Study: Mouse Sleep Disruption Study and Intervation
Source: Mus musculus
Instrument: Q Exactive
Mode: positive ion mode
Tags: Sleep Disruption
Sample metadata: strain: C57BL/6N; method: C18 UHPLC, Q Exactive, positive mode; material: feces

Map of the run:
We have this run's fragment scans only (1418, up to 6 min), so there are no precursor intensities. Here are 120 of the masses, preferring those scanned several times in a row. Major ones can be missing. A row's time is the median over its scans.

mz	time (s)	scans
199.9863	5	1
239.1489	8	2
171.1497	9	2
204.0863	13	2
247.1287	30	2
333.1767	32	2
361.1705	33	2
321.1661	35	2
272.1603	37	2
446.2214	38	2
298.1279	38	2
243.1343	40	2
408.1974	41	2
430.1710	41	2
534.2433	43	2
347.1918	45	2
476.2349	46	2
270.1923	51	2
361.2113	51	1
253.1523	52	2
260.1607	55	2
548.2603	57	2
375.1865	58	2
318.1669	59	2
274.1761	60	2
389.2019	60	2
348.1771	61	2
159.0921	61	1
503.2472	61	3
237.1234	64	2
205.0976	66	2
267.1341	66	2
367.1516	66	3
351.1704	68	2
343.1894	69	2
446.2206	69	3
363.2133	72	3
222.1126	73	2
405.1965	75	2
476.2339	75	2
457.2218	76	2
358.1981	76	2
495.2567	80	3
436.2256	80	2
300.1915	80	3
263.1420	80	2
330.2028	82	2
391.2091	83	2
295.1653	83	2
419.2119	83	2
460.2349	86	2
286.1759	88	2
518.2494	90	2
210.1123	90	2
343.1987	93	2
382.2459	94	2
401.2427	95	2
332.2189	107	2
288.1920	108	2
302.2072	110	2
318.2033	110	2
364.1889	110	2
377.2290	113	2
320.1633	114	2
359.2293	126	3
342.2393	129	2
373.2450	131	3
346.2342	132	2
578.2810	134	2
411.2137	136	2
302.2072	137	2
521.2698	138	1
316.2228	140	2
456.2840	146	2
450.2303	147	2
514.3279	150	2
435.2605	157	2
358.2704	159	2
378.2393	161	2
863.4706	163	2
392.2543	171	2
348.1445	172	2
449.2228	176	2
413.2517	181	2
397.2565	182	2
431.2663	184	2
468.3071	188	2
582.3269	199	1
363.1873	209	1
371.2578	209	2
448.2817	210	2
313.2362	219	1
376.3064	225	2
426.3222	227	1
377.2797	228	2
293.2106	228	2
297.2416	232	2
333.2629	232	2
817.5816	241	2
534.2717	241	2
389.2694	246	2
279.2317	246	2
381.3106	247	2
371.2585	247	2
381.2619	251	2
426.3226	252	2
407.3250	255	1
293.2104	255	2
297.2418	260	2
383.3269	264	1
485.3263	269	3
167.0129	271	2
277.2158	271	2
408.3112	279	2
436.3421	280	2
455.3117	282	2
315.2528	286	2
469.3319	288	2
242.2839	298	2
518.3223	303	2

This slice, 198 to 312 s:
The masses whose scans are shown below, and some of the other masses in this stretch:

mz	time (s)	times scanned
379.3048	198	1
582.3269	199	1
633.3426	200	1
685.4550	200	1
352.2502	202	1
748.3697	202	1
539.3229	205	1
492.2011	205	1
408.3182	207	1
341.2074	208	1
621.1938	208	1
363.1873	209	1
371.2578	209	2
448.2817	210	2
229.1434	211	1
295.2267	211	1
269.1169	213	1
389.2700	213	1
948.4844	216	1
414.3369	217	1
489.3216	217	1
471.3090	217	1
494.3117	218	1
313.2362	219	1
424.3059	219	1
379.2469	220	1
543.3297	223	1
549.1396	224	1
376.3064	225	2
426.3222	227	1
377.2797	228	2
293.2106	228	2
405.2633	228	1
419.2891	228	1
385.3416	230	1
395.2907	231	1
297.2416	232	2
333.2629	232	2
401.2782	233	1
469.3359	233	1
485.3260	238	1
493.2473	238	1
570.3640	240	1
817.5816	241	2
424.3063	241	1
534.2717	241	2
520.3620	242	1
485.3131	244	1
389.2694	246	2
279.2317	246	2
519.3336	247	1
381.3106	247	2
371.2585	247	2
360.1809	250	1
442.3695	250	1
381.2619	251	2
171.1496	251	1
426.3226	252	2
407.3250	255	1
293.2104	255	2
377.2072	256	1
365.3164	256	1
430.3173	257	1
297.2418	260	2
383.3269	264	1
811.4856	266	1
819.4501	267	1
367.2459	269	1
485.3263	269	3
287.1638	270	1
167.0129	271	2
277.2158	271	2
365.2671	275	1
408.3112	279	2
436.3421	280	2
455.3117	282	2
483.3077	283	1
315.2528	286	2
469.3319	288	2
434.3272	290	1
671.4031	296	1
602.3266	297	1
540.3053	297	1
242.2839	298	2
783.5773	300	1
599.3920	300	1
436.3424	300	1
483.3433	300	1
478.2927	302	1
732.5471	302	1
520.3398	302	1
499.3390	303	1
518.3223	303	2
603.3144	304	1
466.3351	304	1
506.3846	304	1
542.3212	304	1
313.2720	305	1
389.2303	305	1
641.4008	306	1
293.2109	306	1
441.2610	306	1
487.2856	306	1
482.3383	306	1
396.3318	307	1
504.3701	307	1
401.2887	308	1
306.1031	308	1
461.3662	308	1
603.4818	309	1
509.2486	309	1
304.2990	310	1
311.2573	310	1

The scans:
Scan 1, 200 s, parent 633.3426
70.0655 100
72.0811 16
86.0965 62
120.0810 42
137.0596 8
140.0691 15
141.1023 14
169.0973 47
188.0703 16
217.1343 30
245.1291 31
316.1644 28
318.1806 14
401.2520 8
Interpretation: By mass alone: 86.0965 C5H12N+, 72.0811 C4H10N+, 70.0655 C4H8N+. Often a marker: 86.0965 (leucine or isoleucine immonium), 70.0655 (proline immonium); isomers are possible.

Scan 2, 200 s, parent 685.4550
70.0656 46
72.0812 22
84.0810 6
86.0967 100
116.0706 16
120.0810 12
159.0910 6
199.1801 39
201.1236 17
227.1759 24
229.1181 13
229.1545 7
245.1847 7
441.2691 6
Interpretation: By mass alone: 159.0910 C10H11N2+, 116.0706 C5H10NO2+, 86.0967 C5H12N+, 84.0810 C5H10N+, 72.0812 C4H10N+, 70.0656 C4H8N+. Often a marker: 86.0967 (leucine or isoleucine immonium), 70.0656 (proline immonium); isomers are possible.

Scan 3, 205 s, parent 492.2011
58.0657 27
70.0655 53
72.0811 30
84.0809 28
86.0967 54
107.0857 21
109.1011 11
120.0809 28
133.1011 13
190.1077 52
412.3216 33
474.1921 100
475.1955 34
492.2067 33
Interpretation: Neutral losses: H2O to 474.1921. Candidate ion formulas, none certain: C28H30NO7+ 0.72; C26H31NNaO7+ 0.27. If C28H30NO7+: fragment formulas: 474.1921 C28H28NO6+, 190.1077 C8H16NO4+, 133.1011 C10H13+, 109.1011 C8H13+, 107.0857 C8H11+, 86.0967 C5H12N+, 84.0809 C5H10N+, 72.0811 C4H10N+, 70.0655 C4H8N+, 58.0657 C3H8N+.

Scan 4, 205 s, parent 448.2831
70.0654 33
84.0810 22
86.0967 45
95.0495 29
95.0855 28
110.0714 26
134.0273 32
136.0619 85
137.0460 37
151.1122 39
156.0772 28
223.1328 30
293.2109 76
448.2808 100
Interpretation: By mass alone: 151.1122 C10H15O+, 95.0855 C7H11+, 95.0495 C6H7O+, 86.0967 C5H12N+, 84.0810 C5H10N+, 70.0654 C4H8N+. Often a marker: 86.0967 (leucine or isoleucine immonium), 84.0810 (lysine or pipecolate immonium), 70.0654 (proline immonium); isomers are possible.

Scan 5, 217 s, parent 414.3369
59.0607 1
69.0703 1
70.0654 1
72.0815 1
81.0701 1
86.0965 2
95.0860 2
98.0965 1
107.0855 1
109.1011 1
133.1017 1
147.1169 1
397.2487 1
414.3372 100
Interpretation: The ion is C27H44NO2+.
Annotated peaks: 414.3372 = precursor; 147.1169 = C11H15+; 133.1017 = C10H13+; 109.1011 = C8H13+; 107.0855 = C8H11+; 98.0965 = C6H12N+; 95.0860 = C7H11+; 86.0965 = C5H12N+; 81.0701 = C6H9+; 72.0815 = C4H10N+; 70.0654 = C4H8N+; 69.0703 = C5H9+

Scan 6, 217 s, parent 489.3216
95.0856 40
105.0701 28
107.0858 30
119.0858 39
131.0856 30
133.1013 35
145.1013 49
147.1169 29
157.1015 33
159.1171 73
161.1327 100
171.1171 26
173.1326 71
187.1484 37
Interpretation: Level 3: related to the [M+H-H2O]+ ion of Arjungenin, CC1(C)CCC2(C(=O)O)CCC3(C)C(=CCC4C5(C)CC(O)C(O)C(C)(CO)C5CCC43C)C2C1O, with +O -CH2 (+1.9793 Da). That gives C29H45O6+. The link is tentative.
Annotated peaks: 187.1484 = C14H19+; 173.1326 = C13H17+; 171.1171 = C13H15+; 161.1327 = C12H17+; 159.1171 = C12H15+; 157.1015 = C12H13+; 147.1169 = C11H15+; 145.1013 = C11H13+; 133.1013 = C10H13+; 131.0856 = C10H11+; 119.0858 = C9H11+; 105.0701 = C8H9+; 95.0856 = C7H11+

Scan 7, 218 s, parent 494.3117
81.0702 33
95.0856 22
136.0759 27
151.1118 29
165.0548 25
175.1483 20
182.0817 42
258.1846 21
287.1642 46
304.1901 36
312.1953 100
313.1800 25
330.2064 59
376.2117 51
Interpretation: Ion C27H44NO7+, likely [M+H]+ of C27H43NO7; structure open.
Annotated peaks: 376.2117 = C21H30NO5+; 330.2064 = C20H28NO3+; 312.1953 = C17H28O5+•; 304.1901 = C18H26NO3+; 287.1642 = C18H23O3+; 258.1846 = C17H24NO+; 182.0817 = C9H12NO3+; 175.1483 = C13H19+; 165.0548 = C9H9O3+; 151.1118 = C10H15O+; 136.0759 = C8H10NO+; 95.0856 = C7H11+; 81.0702 = C6H9+

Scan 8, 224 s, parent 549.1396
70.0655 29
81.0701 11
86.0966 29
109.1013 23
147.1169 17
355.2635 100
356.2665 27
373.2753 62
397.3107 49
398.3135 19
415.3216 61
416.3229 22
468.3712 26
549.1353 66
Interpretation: By mass alone: 147.1169 C11H15+, 109.1013 C8H13+, 86.0966 C5H12N+, 81.0701 C6H9+, 70.0655 C4H8N+. Often a marker: 86.0966 (leucine or isoleucine immonium), 70.0655 (proline immonium); isomers are possible.

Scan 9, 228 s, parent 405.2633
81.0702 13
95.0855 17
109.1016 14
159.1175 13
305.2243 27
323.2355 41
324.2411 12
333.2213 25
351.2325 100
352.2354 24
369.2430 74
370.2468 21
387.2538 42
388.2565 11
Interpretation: Tentative: 3a-7,12-diketo-cholanic-acid (C24H36O5, [M+H]+), C12CC(=O)C3(C)C(C(C)CCC(=O)O)CCC3C1C(=O)CC1CC(O)CCC12C, or a close isomer. (Lipids and lipid-like molecules > Steroids and steroid derivatives).
Annotated peaks: 387.2538 = C24H35O4+ (H2O lost); 369.2430 = C24H33O3+ (2 H2O lost); 351.2325 = C24H31O2+ (3 H2O lost); 333.2213 = C24H29O+; 159.1175 = C12H15+; 109.1016 = C8H13+; 95.0855 = C7H11+

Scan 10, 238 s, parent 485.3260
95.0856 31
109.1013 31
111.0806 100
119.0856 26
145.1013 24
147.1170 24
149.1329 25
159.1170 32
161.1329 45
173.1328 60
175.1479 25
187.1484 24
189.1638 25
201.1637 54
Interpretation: The ion is C30H45O5+. Likely class: Prenol lipids.
Annotated peaks: 201.1637 = C15H21+; 189.1638 = C14H21+; 187.1484 = C14H19+; 175.1479 = C13H19+; 173.1328 = C13H17+; 161.1329 = C12H17+; 159.1170 = C12H15+; 149.1329 = C11H17+; 147.1170 = C11H15+; 145.1013 = C11H13+; 119.0856 = C9H11+; 111.0806 = C7H11O+; 109.1013 = C8H13+; 95.0856 = C7H11+

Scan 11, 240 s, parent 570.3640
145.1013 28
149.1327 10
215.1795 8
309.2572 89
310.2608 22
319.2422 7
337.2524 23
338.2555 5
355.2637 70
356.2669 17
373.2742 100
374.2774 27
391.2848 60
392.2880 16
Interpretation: Ion C30H52NO9+, likely [M+NH4]+ of C30H48O9; structure open. Likely class: Steroids and steroid derivatives.
Annotated peaks: 391.2848 = C24H39O4+; 373.2742 = C24H37O3+; 309.2572 = C23H33+; 215.1795 = C16H23+; 149.1327 = C11H17+; 145.1013 = C11H13+

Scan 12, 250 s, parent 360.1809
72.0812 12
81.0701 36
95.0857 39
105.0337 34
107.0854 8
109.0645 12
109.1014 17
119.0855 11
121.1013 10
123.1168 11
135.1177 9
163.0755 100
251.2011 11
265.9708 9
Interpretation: Ion C20H26NO5+, likely [M+NH4]+ of C20H22O5; structure open. Likely class: Benzene and substituted derivatives.
Annotated peaks: 163.0755 = C10H11O2+; 135.1177 = C10H15+; 123.1168 = C9H15+; 121.1013 = C9H13+; 119.0855 = C9H11+; 109.1014 = C8H13+; 109.0645 = C7H9O+; 107.0854 = C8H11+; 105.0337 = C7H5O+; 95.0857 = C7H11+; 81.0701 = C6H9+

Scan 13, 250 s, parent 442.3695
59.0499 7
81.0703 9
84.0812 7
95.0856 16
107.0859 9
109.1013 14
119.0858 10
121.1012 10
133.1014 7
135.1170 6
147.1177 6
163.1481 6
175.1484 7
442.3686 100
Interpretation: Level 3: related to the [M+H]+ ion of 22-Hydoxy-2-hopen-1-one, CC(C)(O)C1CCC2(C)C1CCC1(C)C2CCC2C3(C)C(=O)C=CC(C)(C)C3CCC21C, with +N -CH (+0.9952 Da). Likely C29H47NO2, observed as [M+H]+. The scaffold is a hypothesis.
Annotated peaks: 442.3686 = precursor; 175.1484 = C13H19+; 163.1481 = C12H19+; 147.1177 = C11H15+; 135.1170 = C10H15+; 133.1014 = C10H13+; 121.1012 = C9H13+; 119.0858 = C9H11+; 109.1013 = C8H13+; 107.0859 = C8H11+; 95.0856 = C7H11+; 84.0812 = C5H10N+; 81.0703 = C6H9+; 59.0499 = C3H7O+

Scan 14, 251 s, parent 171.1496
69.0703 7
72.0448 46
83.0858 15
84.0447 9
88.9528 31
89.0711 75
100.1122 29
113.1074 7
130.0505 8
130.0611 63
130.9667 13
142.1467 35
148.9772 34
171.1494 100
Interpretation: Ion C9H19N2O+, likely [M+H]+ of C9H18N2O; structure open.
Annotated peaks: 171.1494 = precursor; 113.1074 = C6H13N2+ (C3H6O lost); 100.1122 = C6H14N+ (C3H5NO lost); 89.0711 = C3H9N2O+ (C6H10 lost); 84.0447 = C4H6NO+ (C5H13N lost); 83.0858 = C6H11+ (C3H8N2O lost); 72.0448 = C3H6NO+ (C6H13N lost); 69.0703 = C5H9+

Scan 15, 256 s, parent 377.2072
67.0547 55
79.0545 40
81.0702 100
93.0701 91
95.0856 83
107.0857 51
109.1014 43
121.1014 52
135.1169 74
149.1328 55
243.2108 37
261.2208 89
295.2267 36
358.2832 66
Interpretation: By mass alone: 149.1328 C11H17+, 135.1169 C10H15+, 121.1014 C9H13+, 109.1014 C8H13+, 107.0857 C8H11+, 95.0856 C7H11+, 93.0701 C7H9+, 81.0702 C6H9+, 79.0545 C6H7+, 67.0547 C5H7+. Candidate ion formulas, none certain: C20H29N2O5+ 0.27.

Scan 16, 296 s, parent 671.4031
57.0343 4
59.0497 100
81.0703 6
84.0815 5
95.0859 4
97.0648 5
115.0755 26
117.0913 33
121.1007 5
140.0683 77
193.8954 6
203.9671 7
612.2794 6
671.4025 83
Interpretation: By mass alone: 81.0703 C6H9+, 59.0497 C3H7O+.

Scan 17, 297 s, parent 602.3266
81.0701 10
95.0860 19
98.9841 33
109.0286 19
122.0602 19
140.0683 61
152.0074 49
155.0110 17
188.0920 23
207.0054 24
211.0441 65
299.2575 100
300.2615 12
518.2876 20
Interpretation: By mass alone: 95.0860 C7H11+, 81.0701 C6H9+.

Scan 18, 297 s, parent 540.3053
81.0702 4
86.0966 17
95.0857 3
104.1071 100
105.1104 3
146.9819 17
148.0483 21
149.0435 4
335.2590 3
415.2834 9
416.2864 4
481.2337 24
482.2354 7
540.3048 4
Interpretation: Ion C26H48NNaO7P+, likely [M+Na]+ of C26H48NO7P; structure open. Likely class: Glycerophospholipids.
Annotated peaks: 540.3048 = precursor; 481.2337 = C23H39NaO7P+ (C3H9N lost); 146.9819 = C2H5NaO4P+; 104.1071 = C5H14NO+; 86.0966 = C5H12N+; 81.0702 = C6H9+

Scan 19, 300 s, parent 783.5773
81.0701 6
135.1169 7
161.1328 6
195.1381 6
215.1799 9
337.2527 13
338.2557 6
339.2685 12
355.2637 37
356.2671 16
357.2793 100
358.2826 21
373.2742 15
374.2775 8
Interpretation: Tentatively CC(CCC(=O)O)C1CCC2C3C(O)CC4CC(OC(=O)CCC(C)C5CCC6C7C(O)CC8CC(O)CCC8(C)C7CC(O)C56C)CCC4(C)C3CCC12C or a related isomer (C48H78O8, [M+H]+).
Possible structures for C48H78O8 [M+H]+ (probability): CC(CCC(=O)O)C1CCC2C3C(O)CC4CC(OC(=O)CCC(C)C5CCC6C7C(O)CC8CC(O)CCC8(C)C7CC(O)C56C)CCC4(C)C3CCC12C: 0.38; CC(CCC(=O)OC1CCC2(C)C(C1)CC(O)C1C2CC(O)C2(C)C(C(C)CCC(=O)O)CCC12)C1CCC2C3CCC4CC(O)CCC4(C)C3CC(O)C12C: 0.10; CC(CCC(=O)OC1CCC2(C)C(C1)CC(O)C1C2CC(O)C2(C)C(C(C)CCC(=O)O)CCC12)C1CCC2C3C(O)CC4CC(O)CCC4(C)C3CCC12C: 0.07; other: 0.45
Annotated peaks: 373.2742 = C24H37O3+; 357.2793 = C24H37O2+; 355.2637 = C24H35O2+; 339.2685 = C24H35O+; 337.2527 = C24H33O+; 215.1799 = C16H23+; 195.1381 = C12H19O2+; 161.1328 = C12H17+; 135.1169 = C10H15+; 81.0701 = C6H9+

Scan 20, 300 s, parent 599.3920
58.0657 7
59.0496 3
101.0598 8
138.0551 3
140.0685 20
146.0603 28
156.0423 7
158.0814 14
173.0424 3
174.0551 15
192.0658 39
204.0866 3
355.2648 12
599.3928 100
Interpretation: Ion formula probably C36H55O7+. This scan alone may not settle the call. Some main peaks are unassigned, so the spectrum may be mixed.

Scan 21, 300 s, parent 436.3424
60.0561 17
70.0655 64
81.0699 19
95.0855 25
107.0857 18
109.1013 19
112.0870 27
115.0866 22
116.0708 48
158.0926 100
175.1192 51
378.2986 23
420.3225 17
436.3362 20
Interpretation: The ion is C26H46NO4+. This scan alone may not settle the call.
Annotated peaks: 420.3225 = C26H44O4+•; 378.2986 = C23H40NO3+ (C3H6O lost); 109.1013 = C8H13+; 107.0857 = C8H11+; 95.0855 = C7H11+; 81.0699 = C6H9+

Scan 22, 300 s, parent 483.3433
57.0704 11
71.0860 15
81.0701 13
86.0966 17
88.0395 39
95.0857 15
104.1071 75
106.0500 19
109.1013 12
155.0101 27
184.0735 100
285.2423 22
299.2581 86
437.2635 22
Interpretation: By mass alone: 109.1013 C8H13+, 106.0500 C3H8NO3+, 104.1071 C5H14NO+, 95.0857 C7H11+, 88.0395 C3H6NO2+, 86.0966 C5H12N+, 81.0701 C6H9+, 71.0860 C5H11+, 57.0704 C4H9+. Often a marker: 104.1071 (choline); isomers are possible.

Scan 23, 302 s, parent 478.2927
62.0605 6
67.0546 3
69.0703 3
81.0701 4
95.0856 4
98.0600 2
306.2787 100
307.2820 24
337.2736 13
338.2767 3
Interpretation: Tentatively GP-NAE 18:2, CCCCCC=CCC=CCCCCCCCC(=O)NCCOP(=O)(O)OCC(O)CO or a related isomer (C23H44NO7P, [M+H]+). Likely class: Glycerophospholipids.
Annotated peaks: 337.2736 = C21H37O3+; 306.2787 = C20H36NO+; 81.0701 = C6H9+; 62.0605 = C2H8NO+

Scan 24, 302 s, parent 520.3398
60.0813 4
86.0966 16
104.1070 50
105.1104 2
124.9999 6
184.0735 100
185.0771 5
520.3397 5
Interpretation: LPC 18:2, C26H50NO7P, [M+H]+; lysophosphatidylcholine by its class-specific fragments. Double-bond position and branching are not determined.
Annotated peaks: 520.3397 = precursor; 184.0735 = C5H15NO4P+; 124.9999 = C2H6O4P+; 104.1070 = C5H14NO+; 86.0966 = C5H12N+; 60.0813 = C3H10N+

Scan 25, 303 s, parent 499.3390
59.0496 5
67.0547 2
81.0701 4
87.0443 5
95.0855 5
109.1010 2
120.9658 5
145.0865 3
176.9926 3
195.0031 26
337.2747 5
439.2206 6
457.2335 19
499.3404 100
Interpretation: Ion C29H48NaO5+, likely [M+Na]+ of C29H48O5; structure open.

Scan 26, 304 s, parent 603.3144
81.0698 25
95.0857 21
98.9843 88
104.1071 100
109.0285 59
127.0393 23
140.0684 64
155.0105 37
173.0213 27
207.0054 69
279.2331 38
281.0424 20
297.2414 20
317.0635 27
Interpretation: By mass alone: 127.0393 C6H7O3+, 104.1071 C5H14NO+, 95.0857 C7H11+, 81.0698 C6H9+. Often a marker: 104.1071 (choline); isomers are possible.

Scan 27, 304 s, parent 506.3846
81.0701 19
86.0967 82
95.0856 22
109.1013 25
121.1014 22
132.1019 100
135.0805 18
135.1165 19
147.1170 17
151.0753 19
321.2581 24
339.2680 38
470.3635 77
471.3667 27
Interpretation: [M+H]+ of C30H51NO5; probably leucinodeoxycholic acid, CC(C)CC(NC(=O)CCC(C)C1CCC2C3CCC4CC(O)CCC4(C)C3CC(O)C12C)C(=O)O or a near isomer. Likely class: Steroids and steroid derivatives.
Annotated peaks: 470.3635 = C30H48NO3+ (2 H2O lost); 151.0753 = C9H11O2+; 147.1170 = C11H15+; 135.1165 = C10H15+; 135.0805 = C9H11O+; 132.1019 = C6H14NO2+; 121.1014 = C9H13+; 109.1013 = C8H13+; 95.0856 = C7H11+; 86.0967 = C5H12N+; 81.0701 = C6H9+

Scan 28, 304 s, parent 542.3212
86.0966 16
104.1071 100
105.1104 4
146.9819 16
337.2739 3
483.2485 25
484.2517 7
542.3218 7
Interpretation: Comes out with scan 24, and together they fit one molecule, C26H50NO7P, as [M+H]+ there and [M+Na]+ here. So this ion is probably C26H50NNaO7P+.
Annotated peaks: 542.3218 = precursor; 483.2485 = C23H41NaO7P+ (C3H9N lost); 146.9819 = C2H5NaO4P+; 104.1071 = C5H14NO+; 86.0966 = C5H12N+

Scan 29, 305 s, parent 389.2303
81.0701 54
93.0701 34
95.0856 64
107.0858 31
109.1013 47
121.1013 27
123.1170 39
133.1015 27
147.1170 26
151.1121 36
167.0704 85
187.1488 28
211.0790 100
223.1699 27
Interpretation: The ion is C23H33O5+.
Annotated peaks: 223.1699 = C14H23O2+; 187.1488 = C14H19+; 167.0704 = C9H11O3+; 151.1121 = C10H15O+; 147.1170 = C11H15+; 133.1015 = C10H13+; 123.1170 = C9H15+; 121.1013 = C9H13+; 109.1013 = C8H13+; 107.0858 = C8H11+; 95.0856 = C7H11+; 93.0701 = C7H9+; 81.0701 = C6H9+

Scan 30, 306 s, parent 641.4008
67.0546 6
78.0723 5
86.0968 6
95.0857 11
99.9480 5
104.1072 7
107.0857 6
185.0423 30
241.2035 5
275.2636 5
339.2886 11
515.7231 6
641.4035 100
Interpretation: By mass alone: 107.0857 C8H11+, 104.1072 C5H14NO+, 95.0857 C7H11+, 86.0968 C5H12N+, 67.0546 C5H7+. Often a marker: 104.1072 (choline), 86.0968 (leucine or isoleucine immonium); isomers are possible.

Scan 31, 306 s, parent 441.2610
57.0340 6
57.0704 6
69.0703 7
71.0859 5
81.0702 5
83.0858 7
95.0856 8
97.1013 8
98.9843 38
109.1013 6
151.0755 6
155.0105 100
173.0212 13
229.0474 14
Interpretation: Tentatively the lipid LPG O-14:1 (C20H41O8P, [M+H]+).
Annotated peaks: 229.0474 = C6H14O7P+; 173.0212 = C3H10O6P+; 155.0105 = C3H8O5P+; 151.0755 = C9H11O2+; 109.1013 = C8H13+; 98.9843 = H4O4P+; 97.1013 = C7H13+; 95.0856 = C7H11+; 83.0858 = C6H11+; 81.0702 = C6H9+; 71.0859 = C5H11+; 69.0703 = C5H9+; 57.0704 = C4H9+; 57.0340 = C3H5O+

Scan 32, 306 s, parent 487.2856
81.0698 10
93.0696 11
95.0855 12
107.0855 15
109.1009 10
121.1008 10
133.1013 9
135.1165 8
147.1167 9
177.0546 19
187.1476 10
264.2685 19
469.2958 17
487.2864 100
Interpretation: By mass alone: 147.1167 C11H15+, 135.1165 C10H15+, 133.1013 C10H13+, 121.1008 C9H13+, 109.1009 C8H13+, 107.0855 C8H11+, 95.0855 C7H11+, 93.0696 C7H9+, 81.0698 C6H9+.

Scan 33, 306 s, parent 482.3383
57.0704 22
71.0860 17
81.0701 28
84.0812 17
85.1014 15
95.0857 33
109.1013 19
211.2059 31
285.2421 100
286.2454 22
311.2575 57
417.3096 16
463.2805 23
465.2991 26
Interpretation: By mass alone: 109.1013 C8H13+, 95.0857 C7H11+, 85.1014 C6H13+, 84.0812 C5H10N+, 81.0701 C6H9+, 71.0860 C5H11+, 57.0704 C4H9+. Often a marker: 84.0812 (lysine or pipecolate immonium); isomers are possible. Candidate ion formulas, none certain: C29H44N3O3+ 0.15.

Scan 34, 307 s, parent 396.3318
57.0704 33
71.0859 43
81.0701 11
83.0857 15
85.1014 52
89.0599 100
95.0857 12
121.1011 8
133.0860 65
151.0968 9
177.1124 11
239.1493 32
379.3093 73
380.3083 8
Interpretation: Tentatively 2-[2-[2-[2-(2-decoxyethoxy)ethoxy]ethoxy]ethoxy]ethanol, CCCCCCCCCCOCCOCCOCCOCCOCCO or a related isomer (C20H42O6, [M+NH4]+). Likely class: Organooxygen compounds.
Possible structures for C20H42O6 [M+NH4]+ (probability): 2-[2-[2-[2-(2-decoxyethoxy)ethoxy]ethoxy]ethoxy]ethanol, CCCCCCCCCCOCCOCCOCCOCCOCCO: 0.47; CCCCC(C)CCCCOCCOCCOCCOCCOCCO: 0.06; CCCCCCC(C)CCOCCOCCOCCOCCOCCO: 0.05; CC(C)CCCCCCCOCCOCCOCCOCCOCCO: 0.04; CCCCCC(C)CCCOCCOCCOCCOCCOCCO: 0.04; other: 0.34
Annotated peaks: 239.1493 = C10H23O6+; 177.1124 = C8H17O4+; 151.0968 = C6H15O4+; 133.0860 = C6H13O3+; 121.1011 = C9H13+; 95.0857 = C7H11+; 89.0599 = C4H9O2+; 85.1014 = C6H13+; 83.0857 = C6H11+; 81.0701 = C6H9+; 71.0859 = C5H11+; 57.0704 = C4H9+

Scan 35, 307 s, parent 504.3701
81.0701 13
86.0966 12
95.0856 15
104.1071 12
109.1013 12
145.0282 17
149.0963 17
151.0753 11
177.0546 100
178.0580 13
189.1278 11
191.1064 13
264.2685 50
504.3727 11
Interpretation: Ion formula probably C30H50NO5+. This ion alone may not settle the call.
Annotated peaks: 504.3727 = precursor; 264.2685 = C18H34N+; 191.1064 = C12H15O2+; 189.1278 = C13H17O+; 177.0546 = C10H9O3+; 151.0753 = C9H11O2+; 149.0963 = C10H13O+; 145.0282 = C9H5O2+; 109.1013 = C8H13+; 95.0856 = C7H11+; 81.0701 = C6H9+

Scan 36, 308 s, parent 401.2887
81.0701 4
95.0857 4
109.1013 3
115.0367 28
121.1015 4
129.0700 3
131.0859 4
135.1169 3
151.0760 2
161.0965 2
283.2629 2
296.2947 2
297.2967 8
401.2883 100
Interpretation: Appears at about the same time as scan 34, and the two masses fit one molecule, C20H42O6, as [M+NH4]+ there and [M+Na]+ here. The ion is then C20H42NaO6+.
Annotated peaks: 401.2883 = precursor; 283.2629 = C18H35O2+; 161.0965 = C11H13O+; 151.0760 = C9H11O2+; 135.1169 = C10H15+; 131.0859 = C10H11+; 129.0700 = C10H9+; 121.1015 = C9H13+; 115.0367 = C3H8NaO3+; 109.1013 = C8H13+; 95.0857 = C7H11+; 81.0701 = C6H9+

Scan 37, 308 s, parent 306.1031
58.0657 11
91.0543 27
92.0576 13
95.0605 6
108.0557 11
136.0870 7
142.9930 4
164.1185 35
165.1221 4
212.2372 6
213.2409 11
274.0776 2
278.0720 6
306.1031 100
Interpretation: Likely CCN(CC)c1nc(C)cc(OP(=S)(OC)OC)n1 (C11H20N3O3PS, [M+H]+).
Possible structures for C11H20N3O3PS [M+H]+ (probability): CCN(CC)c1nc(C)cc(OP(=S)(OC)OC)n1: 0.71; other: 0.29
Annotated peaks: 306.1031 = precursor; 278.0720 = C9H17N3O3PS+ (C2H4 lost); 164.1185 = C9H14N3+ (*c1cc(C)nc(N(CC)CC)n1); 142.9930 = C2H8O3PS+; 136.0870 = C7H10N3+; 108.0557 = C5H6N3+; 95.0605 = C5H7N2+; 91.0543 = C7H7+; 58.0657 = C3H8N+

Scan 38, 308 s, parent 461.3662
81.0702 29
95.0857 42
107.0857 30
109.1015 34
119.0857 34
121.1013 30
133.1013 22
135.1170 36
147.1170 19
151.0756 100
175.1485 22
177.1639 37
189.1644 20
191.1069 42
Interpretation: Ion C29H49O4+, likely [M+H]+ of C29H48O4; structure open.
Annotated peaks: 191.1069 = C12H15O2+; 189.1644 = C14H21+; 177.1639 = C13H21+; 175.1485 = C13H19+; 151.0756 = C9H11O2+; 147.1170 = C11H15+; 135.1170 = C10H15+; 133.1013 = C10H13+; 121.1013 = C9H13+; 119.0857 = C9H11+; 109.1015 = C8H13+; 107.0857 = C8H11+; 95.0857 = C7H11+; 81.0702 = C6H9+

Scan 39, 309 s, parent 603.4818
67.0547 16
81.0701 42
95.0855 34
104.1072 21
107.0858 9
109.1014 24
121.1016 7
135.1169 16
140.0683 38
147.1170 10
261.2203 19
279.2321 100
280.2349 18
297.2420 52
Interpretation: Ion C34H67O8+, likely [M+H]+ of C34H66O8; structure open. Likely class: Fatty Acyls.
Annotated peaks: 297.2420 = C18H33O3+; 279.2321 = C18H31O2+; 261.2203 = C18H29O+; 147.1170 = C11H15+; 135.1169 = C10H15+; 121.1016 = C9H13+; 109.1014 = C8H13+; 107.0858 = C8H11+; 95.0855 = C7H11+; 81.0701 = C6H9+; 67.0547 = C5H7+

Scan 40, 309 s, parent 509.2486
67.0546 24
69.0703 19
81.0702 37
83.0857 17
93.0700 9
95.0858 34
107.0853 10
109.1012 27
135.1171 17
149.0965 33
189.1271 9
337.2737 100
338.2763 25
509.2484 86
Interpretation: Ion formula probably C21H43NaO10P+. This ion alone may not settle the call.
Annotated peaks: 509.2484 = precursor; 337.2737 = C19H38NaO3+; 189.1271 = C13H17O+; 149.0965 = C10H13O+; 135.1171 = C10H15+; 109.1012 = C8H13+; 107.0853 = C8H11+; 95.0858 = C7H11+; 93.0700 = C7H9+; 83.0857 = C6H11+; 81.0702 = C6H9+; 69.0703 = C5H9+; 67.0546 = C5H7+

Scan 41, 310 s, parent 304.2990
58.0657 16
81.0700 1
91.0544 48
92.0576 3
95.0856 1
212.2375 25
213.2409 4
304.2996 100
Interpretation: [M]+ of C21H38N; probably Benzododecinium, CCCCCCCCCCCC[N+](C)(C)Cc1ccccc1 or a near isomer. Likely class: Benzene and substituted derivatives.
Annotated peaks: 304.2996 = precursor; 212.2375 = C14H30N+ (C7H8 lost); 91.0544 = C7H7+; 58.0657 = C3H8N+

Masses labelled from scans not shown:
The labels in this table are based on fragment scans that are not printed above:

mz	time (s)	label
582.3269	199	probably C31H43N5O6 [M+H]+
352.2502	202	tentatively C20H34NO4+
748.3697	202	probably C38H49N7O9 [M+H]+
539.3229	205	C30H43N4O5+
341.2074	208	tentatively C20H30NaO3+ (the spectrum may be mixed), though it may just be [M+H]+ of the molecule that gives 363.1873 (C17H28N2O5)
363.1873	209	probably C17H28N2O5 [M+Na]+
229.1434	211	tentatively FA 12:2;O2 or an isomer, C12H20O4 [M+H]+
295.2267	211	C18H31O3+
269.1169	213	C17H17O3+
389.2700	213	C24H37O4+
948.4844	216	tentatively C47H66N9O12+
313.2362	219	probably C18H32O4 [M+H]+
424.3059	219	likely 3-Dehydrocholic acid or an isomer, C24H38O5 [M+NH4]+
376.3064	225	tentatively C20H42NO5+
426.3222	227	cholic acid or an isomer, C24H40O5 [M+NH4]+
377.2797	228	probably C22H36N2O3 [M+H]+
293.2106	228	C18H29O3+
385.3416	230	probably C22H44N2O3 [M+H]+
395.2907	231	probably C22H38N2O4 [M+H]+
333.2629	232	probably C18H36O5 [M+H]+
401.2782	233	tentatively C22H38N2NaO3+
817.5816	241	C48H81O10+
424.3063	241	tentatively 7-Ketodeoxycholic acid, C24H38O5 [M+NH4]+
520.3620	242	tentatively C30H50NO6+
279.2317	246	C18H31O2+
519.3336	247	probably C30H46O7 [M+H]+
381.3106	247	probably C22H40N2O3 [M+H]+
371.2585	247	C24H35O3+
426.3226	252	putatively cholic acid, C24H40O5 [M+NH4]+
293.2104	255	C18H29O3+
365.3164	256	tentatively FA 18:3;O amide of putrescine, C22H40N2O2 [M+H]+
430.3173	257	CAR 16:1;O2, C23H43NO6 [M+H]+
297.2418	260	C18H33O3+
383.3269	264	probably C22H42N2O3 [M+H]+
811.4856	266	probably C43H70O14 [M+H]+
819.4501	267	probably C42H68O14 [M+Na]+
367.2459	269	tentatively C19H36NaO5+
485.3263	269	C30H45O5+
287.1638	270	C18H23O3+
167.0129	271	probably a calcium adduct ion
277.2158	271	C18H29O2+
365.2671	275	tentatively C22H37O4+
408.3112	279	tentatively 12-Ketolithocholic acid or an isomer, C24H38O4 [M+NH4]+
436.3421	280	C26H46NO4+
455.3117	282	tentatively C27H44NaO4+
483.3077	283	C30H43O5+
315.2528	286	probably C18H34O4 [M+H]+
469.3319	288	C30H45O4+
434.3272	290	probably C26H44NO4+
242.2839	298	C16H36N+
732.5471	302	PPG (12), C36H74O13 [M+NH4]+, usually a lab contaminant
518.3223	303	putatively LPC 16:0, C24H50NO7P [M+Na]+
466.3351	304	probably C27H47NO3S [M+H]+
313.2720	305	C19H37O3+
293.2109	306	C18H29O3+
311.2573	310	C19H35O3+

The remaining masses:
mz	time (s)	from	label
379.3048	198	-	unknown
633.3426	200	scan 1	unknown
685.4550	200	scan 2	unknown
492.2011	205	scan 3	unknown
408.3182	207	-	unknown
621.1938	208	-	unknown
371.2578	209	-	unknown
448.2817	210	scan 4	unknown
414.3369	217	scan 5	C27H44NO2+
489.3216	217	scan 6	C29H45O6+
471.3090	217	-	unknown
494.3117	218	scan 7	probably C27H43NO7 [M+H]+
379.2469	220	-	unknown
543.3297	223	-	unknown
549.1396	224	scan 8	unknown
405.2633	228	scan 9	tentatively 3a-7,12-diketo-cholanic-acid or an isomer, C24H36O5 [M+H]+
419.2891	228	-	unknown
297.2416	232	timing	probably [M+H-2H2O]+ of the molecule that gives 333.2629 (C18H36O5)
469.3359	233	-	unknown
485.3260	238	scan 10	C30H45O5+
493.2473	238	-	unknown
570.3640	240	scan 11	probably C30H48O9 [M+NH4]+
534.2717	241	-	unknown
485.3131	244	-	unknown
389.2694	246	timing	probably [M+H-H2O]+ of the molecule that gives 424.3063 (tentatively 7-Ketodeoxycholic acid)
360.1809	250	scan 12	probably C20H22O5 [M+NH4]+
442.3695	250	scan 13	probably C29H47NO2 [M+H]+
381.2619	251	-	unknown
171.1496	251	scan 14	probably C9H18N2O [M+H]+
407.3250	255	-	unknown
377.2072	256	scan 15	unknown
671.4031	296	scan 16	unknown
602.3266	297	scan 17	unknown
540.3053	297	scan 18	probably C26H48NO7P [M+Na]+
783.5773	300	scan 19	tentatively CC(CCC(=O)O)C1CCC2C3C(O)CC4CC(OC(=O)CCC(C)C5CCC6C7C(O)CC8CC(O)CCC8(C)C7CC(O)C56C)CCC4(C)C3CCC12C or an isomer, C48H78O8 [M+H]+
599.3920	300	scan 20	tentatively C36H55O7+ (the spectrum may be mixed)
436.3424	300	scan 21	probably C26H46NO4+
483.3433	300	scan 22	unknown
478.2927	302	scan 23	tentatively GP-NAE 18:2 or an isomer, C23H44NO7P [M+H]+
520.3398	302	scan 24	LPC 18:2, C26H50NO7P [M+H]+
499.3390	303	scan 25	probably C29H48O5 [M+Na]+
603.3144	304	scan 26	unknown
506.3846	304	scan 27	likely leucinodeoxycholic acid or an isomer, C30H51NO5 [M+H]+
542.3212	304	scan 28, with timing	probably [M+Na]+ of the molecule that gives 520.3398 (LPC 18:2)
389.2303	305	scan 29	C23H33O5+
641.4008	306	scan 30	unknown
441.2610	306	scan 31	tentatively LPG O-14:1, C20H41O8P [M+H]+
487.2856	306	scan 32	unknown
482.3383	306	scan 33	unknown
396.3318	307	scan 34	tentatively 2-[2-[2-[2-(2-decoxyethoxy)ethoxy]ethoxy]ethoxy]ethanol or an isomer, C20H42O6 [M+NH4]+, usually a lab contaminant
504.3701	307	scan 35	tentatively C30H50NO5+
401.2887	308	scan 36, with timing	probably [M+Na]+ of the molecule that gives 396.3318 (C20H42O6), usually a lab contaminant
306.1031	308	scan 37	likely CCN(CC)c1nc(C)cc(OP(=S)(OC)OC)n1, C11H20N3O3PS [M+H]+
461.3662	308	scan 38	probably C29H48O4 [M+H]+
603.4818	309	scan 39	probably C34H66O8 [M+H]+
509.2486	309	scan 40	tentatively C21H43NaO10P+
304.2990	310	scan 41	likely Benzododecinium or an isomer, C21H38N [M]+, usually a lab contaminant

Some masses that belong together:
- At 232 s, 2 masses probably come from one molecule, C18H36O5: 333.2629 [M+H]+ and 297.2416 [M+H-2H2O]+.
- At 241 s, 2 masses probably come from one molecule, tentatively 7-Ketodeoxycholic acid (C24H38O5): 424.3063 [M+NH4]+ and 389.2694 [M+H-H2O]+.
- At 302 s, 2 masses probably come from one molecule, LPC 18:2 (C26H50NO7P): 520.3398 [M+H]+ and 542.3212 [M+Na]+.
- At 307 s, 2 masses probably come from one molecule, tentatively 2-[2-[2-[2-(2-decoxyethoxy)ethoxy]ethoxy]ethoxy]ethanol or an isomer (C20H42O6), usually a lab contaminant: 396.3318 [M+NH4]+ and 401.2887 [M+Na]+.